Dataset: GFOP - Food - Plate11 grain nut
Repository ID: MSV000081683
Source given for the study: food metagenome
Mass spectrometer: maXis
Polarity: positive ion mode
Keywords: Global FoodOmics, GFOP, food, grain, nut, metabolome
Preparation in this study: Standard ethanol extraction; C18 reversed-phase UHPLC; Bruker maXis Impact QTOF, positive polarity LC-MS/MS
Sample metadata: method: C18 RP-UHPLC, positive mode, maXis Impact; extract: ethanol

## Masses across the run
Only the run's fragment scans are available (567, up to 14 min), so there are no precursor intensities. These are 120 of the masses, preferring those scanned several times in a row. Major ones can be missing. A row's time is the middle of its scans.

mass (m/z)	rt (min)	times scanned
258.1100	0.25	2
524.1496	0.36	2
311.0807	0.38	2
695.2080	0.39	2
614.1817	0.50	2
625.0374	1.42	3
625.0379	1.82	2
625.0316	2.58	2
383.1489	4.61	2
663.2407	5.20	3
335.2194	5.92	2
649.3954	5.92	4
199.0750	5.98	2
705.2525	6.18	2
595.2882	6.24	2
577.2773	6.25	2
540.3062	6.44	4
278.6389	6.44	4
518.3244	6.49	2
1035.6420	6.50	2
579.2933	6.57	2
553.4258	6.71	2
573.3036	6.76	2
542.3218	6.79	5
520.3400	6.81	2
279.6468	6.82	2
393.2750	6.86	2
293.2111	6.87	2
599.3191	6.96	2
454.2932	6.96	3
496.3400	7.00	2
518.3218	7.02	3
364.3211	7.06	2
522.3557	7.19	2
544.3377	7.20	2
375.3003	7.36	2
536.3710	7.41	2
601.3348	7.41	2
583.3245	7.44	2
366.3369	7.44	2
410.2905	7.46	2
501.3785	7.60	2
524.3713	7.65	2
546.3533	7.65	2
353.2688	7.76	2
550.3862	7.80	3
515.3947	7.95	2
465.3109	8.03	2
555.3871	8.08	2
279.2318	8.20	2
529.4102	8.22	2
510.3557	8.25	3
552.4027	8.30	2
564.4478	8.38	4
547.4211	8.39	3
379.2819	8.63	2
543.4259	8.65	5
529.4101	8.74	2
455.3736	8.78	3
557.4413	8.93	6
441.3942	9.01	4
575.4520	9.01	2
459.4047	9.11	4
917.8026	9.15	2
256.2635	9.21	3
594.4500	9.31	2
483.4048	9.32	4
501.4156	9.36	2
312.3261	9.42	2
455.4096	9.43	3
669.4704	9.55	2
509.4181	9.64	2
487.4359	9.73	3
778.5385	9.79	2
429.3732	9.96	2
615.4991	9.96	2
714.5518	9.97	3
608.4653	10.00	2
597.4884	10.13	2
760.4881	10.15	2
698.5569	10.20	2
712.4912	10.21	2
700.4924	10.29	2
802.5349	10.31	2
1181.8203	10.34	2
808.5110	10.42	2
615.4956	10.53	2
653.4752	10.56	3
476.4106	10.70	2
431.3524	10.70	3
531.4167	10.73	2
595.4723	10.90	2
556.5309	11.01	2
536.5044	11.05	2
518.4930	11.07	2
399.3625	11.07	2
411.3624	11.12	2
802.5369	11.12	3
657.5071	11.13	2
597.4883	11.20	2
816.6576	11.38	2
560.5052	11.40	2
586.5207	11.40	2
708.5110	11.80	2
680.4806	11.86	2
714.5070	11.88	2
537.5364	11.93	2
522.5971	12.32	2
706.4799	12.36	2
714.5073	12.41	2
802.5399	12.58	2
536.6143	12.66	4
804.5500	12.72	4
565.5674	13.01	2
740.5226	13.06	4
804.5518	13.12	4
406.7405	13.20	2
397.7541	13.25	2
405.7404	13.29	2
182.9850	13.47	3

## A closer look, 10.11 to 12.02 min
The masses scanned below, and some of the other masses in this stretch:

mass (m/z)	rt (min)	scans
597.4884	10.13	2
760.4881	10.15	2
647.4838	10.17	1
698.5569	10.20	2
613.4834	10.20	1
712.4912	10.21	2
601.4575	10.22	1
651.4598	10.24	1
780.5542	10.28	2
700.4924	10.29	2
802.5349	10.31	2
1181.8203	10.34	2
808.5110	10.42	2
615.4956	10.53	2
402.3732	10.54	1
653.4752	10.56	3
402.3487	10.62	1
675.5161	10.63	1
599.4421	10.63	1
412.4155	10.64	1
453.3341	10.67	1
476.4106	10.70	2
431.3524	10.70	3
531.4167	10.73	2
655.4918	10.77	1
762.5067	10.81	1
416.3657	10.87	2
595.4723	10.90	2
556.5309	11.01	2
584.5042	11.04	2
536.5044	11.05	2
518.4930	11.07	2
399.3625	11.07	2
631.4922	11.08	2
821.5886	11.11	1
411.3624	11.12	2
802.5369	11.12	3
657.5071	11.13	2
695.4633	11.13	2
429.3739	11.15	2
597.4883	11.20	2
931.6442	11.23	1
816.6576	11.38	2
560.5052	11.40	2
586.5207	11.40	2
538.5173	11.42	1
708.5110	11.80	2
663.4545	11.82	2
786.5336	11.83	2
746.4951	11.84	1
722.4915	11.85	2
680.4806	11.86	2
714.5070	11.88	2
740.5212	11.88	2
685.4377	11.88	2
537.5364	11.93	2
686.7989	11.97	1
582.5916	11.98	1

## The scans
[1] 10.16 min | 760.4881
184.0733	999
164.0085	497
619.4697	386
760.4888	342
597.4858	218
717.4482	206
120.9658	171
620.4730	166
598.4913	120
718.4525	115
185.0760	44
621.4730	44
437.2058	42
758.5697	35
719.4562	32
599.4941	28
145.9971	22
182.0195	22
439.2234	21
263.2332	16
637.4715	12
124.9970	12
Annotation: Composition C41H72NNaO8P+; not identified further. Class: Glycerophospholipids.
Peak formulas, by exact mass:
- m/z 760.4888 C41H72NNaO8P+ precursor
- m/z 718.4525 C39H68NaO8P+•
- m/z 717.4482 C39H67NaO8P+
- m/z 619.4697 C39H64NaO4+
- m/z 598.4913 C37H67NaO4+•
- m/z 437.2058 C21H35NaO6P+
- m/z 164.0085 C2H8NNaO4P+

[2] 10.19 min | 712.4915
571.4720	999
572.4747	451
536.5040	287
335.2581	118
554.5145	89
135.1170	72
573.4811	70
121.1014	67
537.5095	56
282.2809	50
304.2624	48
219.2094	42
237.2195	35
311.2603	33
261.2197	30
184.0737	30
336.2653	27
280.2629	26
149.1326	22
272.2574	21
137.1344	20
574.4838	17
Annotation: Level 3: PE 34:4 | C39H70NO8P | [M+H]+.
Peak formulas, by exact mass:
- m/z 571.4720 C37H63O4+
- m/z 554.5145 C34H68NO4+
- m/z 536.5040 C34H66NO3+
- m/z 335.2581 C21H35O3+
- m/z 135.1170 C10H15+
- m/z 121.1014 C9H13+

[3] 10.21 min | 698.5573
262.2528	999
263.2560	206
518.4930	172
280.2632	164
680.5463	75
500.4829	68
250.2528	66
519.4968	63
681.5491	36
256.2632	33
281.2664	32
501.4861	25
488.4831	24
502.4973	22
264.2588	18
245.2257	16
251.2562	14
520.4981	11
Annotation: Ion C40H76NO8+, likely [M+H]+ of C40H75NO8; structure open. Class: Sphingolipids.
Peak formulas, by exact mass:
- m/z 680.5463 C40H74NO7+
- m/z 518.4930 C34H64NO2+
- m/z 500.4829 C34H62NO+
- m/z 280.2632 C18H34NO+
- m/z 262.2528 C18H32N+
- m/z 250.2528 C17H32N+

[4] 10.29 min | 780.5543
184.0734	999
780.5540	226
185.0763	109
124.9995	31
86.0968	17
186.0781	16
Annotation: Lipid: PC 36:5 (C44H78NO8P, [M+H]+).
Peak formulas, by exact mass:
- m/z 780.5540 C44H79NO8P+ precursor
- m/z 184.0734 C5H15NO4P+

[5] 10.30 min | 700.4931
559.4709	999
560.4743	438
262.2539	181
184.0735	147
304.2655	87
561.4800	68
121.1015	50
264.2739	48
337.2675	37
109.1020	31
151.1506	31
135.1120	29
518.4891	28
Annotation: Composition C38H71NO8P+; not identified further. Class: Glycerophospholipids.
Peak formulas, by exact mass:
- m/z 559.4709 C36H63O4+
- m/z 262.2539 C18H32N+
- m/z 184.0735 C5H15NO4P+
- m/z 121.1015 C9H13+

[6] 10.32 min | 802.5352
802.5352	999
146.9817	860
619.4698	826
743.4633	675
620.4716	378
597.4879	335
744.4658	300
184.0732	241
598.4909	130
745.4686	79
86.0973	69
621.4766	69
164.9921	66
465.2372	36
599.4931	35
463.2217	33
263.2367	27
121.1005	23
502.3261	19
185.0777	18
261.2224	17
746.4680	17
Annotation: Appears at about the same time as scan 4, and together they fit one molecule, C44H78NO8P, as [M+H]+ there and [M+Na]+ here. [M+Na]+ of PC 36:5, C44H78NO8P.
Peak formulas, by exact mass:
- m/z 802.5352 C44H78NNaO8P+ precursor
- m/z 743.4633 C41H69NaO8P+
- m/z 597.4879 C39H65O4+
- m/z 465.2372 C23H39NaO6P+
- m/z 164.9921 C2H7NaO5P+
- m/z 146.9817 C2H5NaO4P+
- m/z 86.0973 C5H12N+

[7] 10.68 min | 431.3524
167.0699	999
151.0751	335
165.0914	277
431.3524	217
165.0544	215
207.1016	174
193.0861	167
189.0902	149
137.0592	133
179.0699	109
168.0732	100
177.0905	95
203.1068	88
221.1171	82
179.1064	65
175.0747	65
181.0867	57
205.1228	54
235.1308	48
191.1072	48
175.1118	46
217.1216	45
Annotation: Ion formula probably C28H47O3+.
Peak formulas, by exact mass:
- m/z 431.3524 C28H47O3+ precursor
- m/z 221.1171 C13H17O3+
- m/z 217.1216 C14H17O2+
- m/z 207.1016 C12H15O3+
- m/z 205.1228 C13H17O2+
- m/z 203.1068 C13H15O2+
- m/z 193.0861 C11H13O3+
- m/z 191.1072 C12H15O2+
- m/z 189.0902 C12H13O2+
- m/z 181.0867 C10H13O3+
- m/z 179.1064 C11H15O2+
- m/z 179.0699 C10H11O3+
- m/z 177.0905 C11H13O2+
- m/z 175.1118 C12H15O+
- m/z 175.0747 C11H11O2+
- m/z 167.0699 C9H11O3+
- m/z 165.0914 C10H13O2+
- m/z 165.0544 C9H9O3+
- m/z 151.0751 C9H11O2+
- m/z 137.0592 C8H9O2+

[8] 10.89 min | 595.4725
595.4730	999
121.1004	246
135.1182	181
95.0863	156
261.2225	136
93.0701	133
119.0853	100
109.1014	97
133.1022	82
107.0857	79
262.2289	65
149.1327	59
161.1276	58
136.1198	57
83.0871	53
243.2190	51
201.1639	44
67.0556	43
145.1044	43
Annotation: Composition C39H63O4+; not identified further.
Peak formulas, by exact mass:
- m/z 595.4730 C39H63O4+ precursor
- m/z 201.1639 C15H21+
- m/z 149.1327 C11H17+
- m/z 121.1004 C9H13+
- m/z 119.0853 C9H11+
- m/z 109.1014 C8H13+
- m/z 107.0857 C8H11+
- m/z 95.0863 C7H11+
- m/z 93.0701 C7H9+

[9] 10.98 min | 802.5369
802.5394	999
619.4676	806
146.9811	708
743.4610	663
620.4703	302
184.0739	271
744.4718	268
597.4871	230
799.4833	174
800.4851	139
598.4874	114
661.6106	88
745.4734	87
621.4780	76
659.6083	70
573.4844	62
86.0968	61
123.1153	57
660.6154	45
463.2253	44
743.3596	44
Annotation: [M+Na]+ of PC 36:5, C44H78NO8P.
Peak formulas, by exact mass:
- m/z 802.5394 C44H78NNaO8P+ precursor
- m/z 744.4718 C41H70NaO8P+•
- m/z 743.4610 C41H69NaO8P+
- m/z 573.4844 C35H66NaO4+
- m/z 463.2253 C25H36O6P+
- m/z 146.9811 C2H5NaO4P+
- m/z 86.0968 C5H12N+

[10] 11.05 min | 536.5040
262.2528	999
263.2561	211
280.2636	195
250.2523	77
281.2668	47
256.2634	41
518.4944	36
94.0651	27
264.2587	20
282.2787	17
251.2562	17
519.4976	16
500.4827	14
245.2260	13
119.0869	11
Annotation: Tentatively the lipid Cer 34:2;O2 (C34H65NO3, [M+H]+).
Peak formulas, by exact mass:
- m/z 280.2636 C18H34NO+
- m/z 262.2528 C18H32N+
- m/z 256.2634 C16H34NO+
- m/z 250.2523 C17H32N+

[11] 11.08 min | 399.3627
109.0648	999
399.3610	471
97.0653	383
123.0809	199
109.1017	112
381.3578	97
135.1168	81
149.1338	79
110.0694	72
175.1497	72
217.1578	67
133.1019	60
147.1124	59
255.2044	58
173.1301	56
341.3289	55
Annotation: Ion C28H47O+, likely [M+H]+ of C28H46O; structure open. Class: Steroids and steroid derivatives.
Ranked candidates for C28H46O [M+H]+:
- 0.48 campest-4-en-3-one, CC(C)C(C)CCC(C)C1CCC2C3CCC4=CC(=O)CCC4(C)C3CCC12C
- 0.10 CCC(C)CCCC(C)C1CCC2C3CCC4=CC(=O)CCC4(C)C3CCC12C
- 0.04 CCC(CCCC1CCC2C3CCC4=CC(=O)CCC4(C)C3CCC12C)C(C)C
- 0.04 CC(C)CCCC(C)C1CCC2C3C(C)CC4=CC(=O)CCC4(C)C3CCC12C
- 0.04 CC(C)CCCC(C)C1CCC2C3CC(C)C4=CC(=O)CCC4(C)C3CCC12C
- 0.30 other
Peak formulas, by exact mass:
- m/z 399.3610 C28H47O+ precursor
- m/z 217.1578 C15H21O+
- m/z 135.1168 C10H15+
- m/z 133.1019 C10H13+
- m/z 123.0809 C8H11O+
- m/z 109.1017 C8H13+
- m/z 109.0648 C7H9O+
- m/z 97.0653 C6H9O+

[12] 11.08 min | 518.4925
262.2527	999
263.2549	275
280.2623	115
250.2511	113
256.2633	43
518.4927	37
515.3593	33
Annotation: Comes out with scan 10, and the two masses fit one molecule, C34H65NO3, as [M+H]+ there and [M+H-H2O]+ here. So this ion is probably C34H64NO2+.
Peak formulas, by exact mass:
- m/z 518.4927 C34H64NO2+ precursor
- m/z 262.2527 C18H32N+
- m/z 256.2633 C16H34NO+

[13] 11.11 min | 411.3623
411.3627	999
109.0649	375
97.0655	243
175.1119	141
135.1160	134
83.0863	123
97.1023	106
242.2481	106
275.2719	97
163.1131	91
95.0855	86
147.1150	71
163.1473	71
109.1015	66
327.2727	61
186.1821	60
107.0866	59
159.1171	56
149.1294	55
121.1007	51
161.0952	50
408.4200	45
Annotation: Composition C29H47O+; not identified further. Class: Steroids and steroid derivatives.
Ranked candidates for C29H46O [M+H]+:
- 0.08 Stigmasta-4,22-dien-3-one, CCC(C=CC(C)C1CCC2C3CCC4=CC(=O)CCC4(C)C3CCC12C)C(C)C
- 0.06 CC(C)=C(C)CCC(C)C1CCC2C3C(C)CC4=CC(=O)CCC4(C)C3CCC12C
- 0.06 C=C(C)C(C)(C)CCC(C)C1CCC2C3CCC4=CC(=O)CCC4(C)C3CCC12C
- 0.05 CCC(=CCC(C)C)C(C)C1CCC2C3CCC4=CC(=O)CCC4(C)C3CCC12C
- 0.05 C=C(CCC(C)C1CCC2C3CCC4=CC(=O)CCC4(C)C3CCC12C)C(C)(C)C
- 0.70 other
Peak formulas, by exact mass:
- m/z 411.3627 C29H47O+ precursor
- m/z 175.1119 C12H15O+
- m/z 163.1473 C12H19+
- m/z 161.0952 C11H13O+
- m/z 159.1171 C12H15+
- m/z 135.1160 C10H15+
- m/z 121.1007 C9H13+
- m/z 109.1015 C8H13+
- m/z 109.0649 C7H9O+
- m/z 97.0655 C6H9O+
- m/z 95.0855 C7H11+
- m/z 83.0863 C6H11+

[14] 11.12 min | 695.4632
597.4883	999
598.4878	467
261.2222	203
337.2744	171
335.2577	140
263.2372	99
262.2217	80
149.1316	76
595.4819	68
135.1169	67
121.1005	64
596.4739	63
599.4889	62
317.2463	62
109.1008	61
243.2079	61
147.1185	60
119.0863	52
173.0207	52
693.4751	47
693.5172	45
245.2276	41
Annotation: Ion C39H68O8P+, likely [M+H]+ of C39H67O8P; structure open. Class: Glycerophospholipids.
Peak formulas, by exact mass:
- m/z 597.4883 C39H65O4+
- m/z 337.2744 C21H37O3+
- m/z 335.2577 C21H35O3+
- m/z 263.2372 C18H31O+
- m/z 261.2222 C18H29O+
- m/z 173.0207 C3H10O6P+
- m/z 149.1316 C11H17+
- m/z 135.1169 C10H15+
- m/z 121.1005 C9H13+
- m/z 119.0863 C9H11+
- m/z 109.1008 C8H13+

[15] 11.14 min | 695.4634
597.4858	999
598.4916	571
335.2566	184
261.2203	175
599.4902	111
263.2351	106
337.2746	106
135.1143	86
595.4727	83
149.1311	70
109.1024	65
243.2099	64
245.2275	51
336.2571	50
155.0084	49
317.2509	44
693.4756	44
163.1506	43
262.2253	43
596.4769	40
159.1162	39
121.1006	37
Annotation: Ion C39H68O8P+, likely [M+H]+ of C39H67O8P; structure open.

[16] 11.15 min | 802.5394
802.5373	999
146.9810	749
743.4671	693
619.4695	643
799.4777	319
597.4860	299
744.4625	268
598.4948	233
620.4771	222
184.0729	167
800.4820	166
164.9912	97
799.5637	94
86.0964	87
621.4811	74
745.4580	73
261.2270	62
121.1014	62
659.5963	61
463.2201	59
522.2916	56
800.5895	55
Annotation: [M+Na]+ of PC 36:5, C44H78NO8P.
Peak formulas, by exact mass:
- m/z 802.5373 C44H78NNaO8P+ precursor
- m/z 620.4771 C35H68NNaO4P+
- m/z 146.9810 C2H5NaO4P+
- m/z 121.1014 C9H13+
- m/z 86.0964 C5H12N+

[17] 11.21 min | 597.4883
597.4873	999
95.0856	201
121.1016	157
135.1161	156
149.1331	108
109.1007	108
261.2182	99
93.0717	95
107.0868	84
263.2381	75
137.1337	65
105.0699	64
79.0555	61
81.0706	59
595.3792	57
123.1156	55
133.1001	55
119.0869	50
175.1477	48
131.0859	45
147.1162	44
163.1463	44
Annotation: Ion C39H65O4+, likely [M+H-H2O]+ of C39H66O5; structure open. Class: Glycerolipids.
Peak formulas, by exact mass:
- m/z 597.4873 C39H65O4+ precursor
- m/z 175.1477 C13H19+
- m/z 149.1331 C11H17+
- m/z 147.1162 C11H15+
- m/z 135.1161 C10H15+
- m/z 131.0859 C10H11+
- m/z 121.1016 C9H13+
- m/z 109.1007 C8H13+
- m/z 105.0699 C8H9+
- m/z 95.0856 C7H11+
- m/z 81.0706 C6H9+

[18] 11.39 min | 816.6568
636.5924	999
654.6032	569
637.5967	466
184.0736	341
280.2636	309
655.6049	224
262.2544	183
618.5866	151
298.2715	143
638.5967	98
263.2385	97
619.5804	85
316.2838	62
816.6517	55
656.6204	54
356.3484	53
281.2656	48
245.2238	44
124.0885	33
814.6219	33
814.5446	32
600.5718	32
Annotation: Mass differences fit C6H10O5 to 654.6032, C6H12O6 to 636.5924.

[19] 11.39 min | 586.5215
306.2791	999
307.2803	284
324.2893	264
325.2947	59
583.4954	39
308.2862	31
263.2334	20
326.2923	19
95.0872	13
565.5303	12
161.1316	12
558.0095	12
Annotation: Ion C38H68NO3+, likely [M+H]+ of C38H67NO3; structure open. Class: Fatty Acyls.
Ranked candidates for C38H67NO3 [M+H]+:
- 0.18 CCCCCC=CCC=CCCCCCCCC(=O)NCCOC(=O)CCCCCCCC=CCC=CCCCCC (in silico)
- 0.04 CCCCCC=CCC=CCCCCCCCC(=O)N(CCO)C(=O)CCCCCCCC=CCC=CCCCCC
- 0.78 other
Peak formulas, by exact mass:
- m/z 324.2893 C20H38NO2+
- m/z 306.2791 C20H36NO+

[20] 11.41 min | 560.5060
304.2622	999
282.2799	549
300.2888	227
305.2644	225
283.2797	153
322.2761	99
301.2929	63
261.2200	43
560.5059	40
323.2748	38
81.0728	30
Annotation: Ion C36H66NO3+, likely [M+H]+ of C36H65NO3; structure open.

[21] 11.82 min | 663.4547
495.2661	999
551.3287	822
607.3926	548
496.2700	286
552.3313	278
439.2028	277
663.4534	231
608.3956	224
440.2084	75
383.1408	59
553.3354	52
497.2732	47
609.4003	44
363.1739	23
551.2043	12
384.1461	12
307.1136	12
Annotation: [M+H]+, C42H63O4P, CC(C)(C)c1ccc(OP(=O)(Oc2ccc(C(C)(C)C)cc2C(C)(C)C)Oc2ccc(C(C)(C)C)cc2C(C)(C)C)c(C(C)(C)C)c1, Tris(2,4-di-tert-butylphenyl)phosphate [level 2] Isomers are not excluded. Class: Organic acids and derivatives / Organic phosphoric acids and derivatives.
Peak formulas, by exact mass:
- m/z 663.4534 C42H64O4P+ precursor
- m/z 607.3926 C38H56O4P+
- m/z 551.3287 C34H48O4P+
- m/z 495.2661 C30H40O4P+
- m/z 439.2028 C26H32O4P+
- m/z 383.1408 C22H24O4P+

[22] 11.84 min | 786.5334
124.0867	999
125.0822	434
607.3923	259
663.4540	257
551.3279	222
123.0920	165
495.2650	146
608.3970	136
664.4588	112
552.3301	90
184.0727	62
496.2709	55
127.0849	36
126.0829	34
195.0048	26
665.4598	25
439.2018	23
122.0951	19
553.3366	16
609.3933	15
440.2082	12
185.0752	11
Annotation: Fragments with one fitting formula: 125.0822 C5H9N4+, 124.0867 C6H10N3+, 123.0920 C7H11N2+.

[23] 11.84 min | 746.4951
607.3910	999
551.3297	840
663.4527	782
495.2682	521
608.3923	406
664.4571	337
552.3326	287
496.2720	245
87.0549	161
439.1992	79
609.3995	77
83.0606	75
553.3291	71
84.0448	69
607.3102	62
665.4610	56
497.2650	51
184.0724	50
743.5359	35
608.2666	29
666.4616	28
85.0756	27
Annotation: Fragments with one fitting formula: 87.0549 C3H7N2O+, 84.0448 C4H6NO+, 83.0606 C4H7N2+.

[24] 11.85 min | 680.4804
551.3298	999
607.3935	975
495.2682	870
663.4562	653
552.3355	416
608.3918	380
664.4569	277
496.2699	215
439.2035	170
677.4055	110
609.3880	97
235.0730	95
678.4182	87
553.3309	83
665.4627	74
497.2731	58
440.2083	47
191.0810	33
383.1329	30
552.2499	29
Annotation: Appears at about the same time as scan 21, and the two masses fit one molecule, C42H63O4P, as [M+H]+ there and [M+NH4]+ here. Likely Tris(2,4-di-tert-butylphenyl)phosphate, CC(C)(C)c1ccc(OP(=O)(Oc2ccc(C(C)(C)C)cc2C(C)(C)C)Oc2ccc(C(C)(C)C)cc2C(C)(C)C)c(C(C)(C)C)c1 (C42H63O4P, [M+NH4]+).

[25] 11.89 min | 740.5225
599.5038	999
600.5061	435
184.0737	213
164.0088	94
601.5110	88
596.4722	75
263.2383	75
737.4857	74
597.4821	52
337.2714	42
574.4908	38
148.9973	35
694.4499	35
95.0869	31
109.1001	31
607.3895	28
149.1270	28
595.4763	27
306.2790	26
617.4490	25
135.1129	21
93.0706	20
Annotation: Composition C41H75NO8P+; not identified further. Class: Glycerophospholipids. A better scan would help confirm this.
Peak formulas, by exact mass:
- m/z 599.5038 C39H67O4+
- m/z 184.0737 C5H15NO4P+

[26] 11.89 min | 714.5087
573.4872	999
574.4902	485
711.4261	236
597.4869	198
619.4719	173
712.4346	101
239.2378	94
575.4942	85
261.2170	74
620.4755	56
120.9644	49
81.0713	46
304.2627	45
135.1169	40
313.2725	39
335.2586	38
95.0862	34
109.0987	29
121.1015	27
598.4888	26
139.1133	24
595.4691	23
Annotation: Fragments are those of a phosphatidylethanolamine. Mass fits PE 34:3, C39H72NO8P, as [M+H]+.
Peak formulas, by exact mass:
- m/z 573.4872 C37H65O4+
- m/z 304.2627 C20H34NO+
- m/z 239.2378 C16H31O+
- m/z 135.1169 C10H15+

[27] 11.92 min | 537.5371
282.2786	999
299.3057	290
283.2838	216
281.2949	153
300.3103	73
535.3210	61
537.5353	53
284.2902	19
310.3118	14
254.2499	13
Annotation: [M+H]+ of C34H68N2O2; a weak lead is N-[2-(hexadecanoylamino)ethyl]hexadecanamide, CCCCCCCCCCCCCCCC(=O)NCCNC(=O)CCCCCCCCCCCCCCC or something close to it. Class: Fatty Acyls.
Peak formulas, by exact mass:
- m/z 537.5353 C34H69N2O2+ precursor
- m/z 299.3057 C18H39N2O+
- m/z 282.2786 C18H36NO+
- m/z 281.2949 C18H37N2+

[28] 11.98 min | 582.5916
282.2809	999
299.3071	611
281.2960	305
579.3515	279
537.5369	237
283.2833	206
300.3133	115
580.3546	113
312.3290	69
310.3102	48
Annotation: Ion formula probably C36H76N3O2+. A better scan would help confirm this.

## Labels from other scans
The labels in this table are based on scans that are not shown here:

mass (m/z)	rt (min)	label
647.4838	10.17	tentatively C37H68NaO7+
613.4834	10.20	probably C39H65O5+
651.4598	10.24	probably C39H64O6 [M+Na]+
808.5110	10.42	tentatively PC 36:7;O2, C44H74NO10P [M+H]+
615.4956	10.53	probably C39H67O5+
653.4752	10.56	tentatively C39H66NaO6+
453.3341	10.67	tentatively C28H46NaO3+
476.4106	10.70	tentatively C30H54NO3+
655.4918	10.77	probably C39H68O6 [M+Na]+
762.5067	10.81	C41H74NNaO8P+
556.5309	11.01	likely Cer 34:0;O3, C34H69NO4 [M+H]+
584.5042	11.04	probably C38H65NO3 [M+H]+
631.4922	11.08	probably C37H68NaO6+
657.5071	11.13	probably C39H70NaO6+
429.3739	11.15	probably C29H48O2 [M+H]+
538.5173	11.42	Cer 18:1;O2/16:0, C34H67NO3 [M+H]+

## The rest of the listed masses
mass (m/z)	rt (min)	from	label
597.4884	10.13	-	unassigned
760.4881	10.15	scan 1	C41H72NNaO8P+
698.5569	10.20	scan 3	probably C40H75NO8 [M+H]+
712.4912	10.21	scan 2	PE 34:4, C39H70NO8P [M+H]+
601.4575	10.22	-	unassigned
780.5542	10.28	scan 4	PC 36:5, C44H78NO8P [M+H]+
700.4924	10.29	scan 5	C38H71NO8P+
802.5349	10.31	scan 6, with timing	probably [M+Na]+ of the molecule that gives 780.5542 (PC 36:5)
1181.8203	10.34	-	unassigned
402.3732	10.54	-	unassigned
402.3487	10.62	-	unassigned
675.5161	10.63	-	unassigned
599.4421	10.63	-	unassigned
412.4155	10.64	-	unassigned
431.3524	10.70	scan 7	tentatively C28H47O3+
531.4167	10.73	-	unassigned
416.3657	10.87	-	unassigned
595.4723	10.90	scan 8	C39H63O4+
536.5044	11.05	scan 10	tentatively Cer 34:2;O2, C34H65NO3 [M+H]+
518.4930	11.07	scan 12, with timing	probably [M+H-H2O]+ of the molecule that gives 536.5044 (tentatively Cer 34:2;O2)
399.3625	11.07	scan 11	probably C28H46O [M+H]+
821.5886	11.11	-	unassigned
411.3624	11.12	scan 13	C29H47O+
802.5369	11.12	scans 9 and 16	PC 36:5, C44H78NO8P [M+Na]+
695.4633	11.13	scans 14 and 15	probably C39H67O8P [M+H]+
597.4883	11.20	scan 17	probably C39H66O5 [M+H-H2O]+
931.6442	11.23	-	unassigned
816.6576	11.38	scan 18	unassigned
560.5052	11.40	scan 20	probably C36H65NO3 [M+H]+
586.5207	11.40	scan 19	probably C38H67NO3 [M+H]+
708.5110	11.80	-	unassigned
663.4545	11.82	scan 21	putatively Tris(2,4-di-tert-butylphenyl)phosphate, C42H63O4P [M+H]+, usually a lab contaminant
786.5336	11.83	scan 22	unassigned
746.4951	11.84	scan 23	unassigned
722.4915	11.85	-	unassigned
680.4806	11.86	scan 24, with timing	probably [M+NH4]+ of the molecule that gives 663.4545 (putatively Tris(2,4-di-tert-butylphenyl)phosphate), usually a lab contaminant
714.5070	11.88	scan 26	PE 34:3, C39H72NO8P [M+H]+
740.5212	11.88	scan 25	probably C41H75NO8P+
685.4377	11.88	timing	probably [M+Na]+ of the molecule that gives 663.4545 (putatively Tris(2,4-di-tert-butylphenyl)phosphate), usually a lab contaminant
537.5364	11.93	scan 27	tentatively N-[2-(hexadecanoylamino)ethyl]hexadecanamide or an isomer, C34H68N2O2 [M+H]+, usually a lab contaminant
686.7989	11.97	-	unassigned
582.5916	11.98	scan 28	tentatively C36H76N3O2+

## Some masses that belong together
- At 10.28 min, 2 masses probably come from one molecule, PC 36:5 (C44H78NO8P): 780.5542 [M+H]+ and 802.5349 [M+Na]+.
- At 11.05 min, 2 masses probably come from one molecule, tentatively Cer 34:2;O2 (C34H65NO3): 536.5044 [M+H]+ and 518.4930 [M+H-H2O]+.
- At 11.82 min, 3 masses probably come from one molecule, putatively Tris(2,4-di-tert-butylphenyl)phosphate (C42H63O4P), usually a lab contaminant: 663.4545 [M+H]+, 685.4377 [M+Na]+ and 680.4806 [M+NH4]+.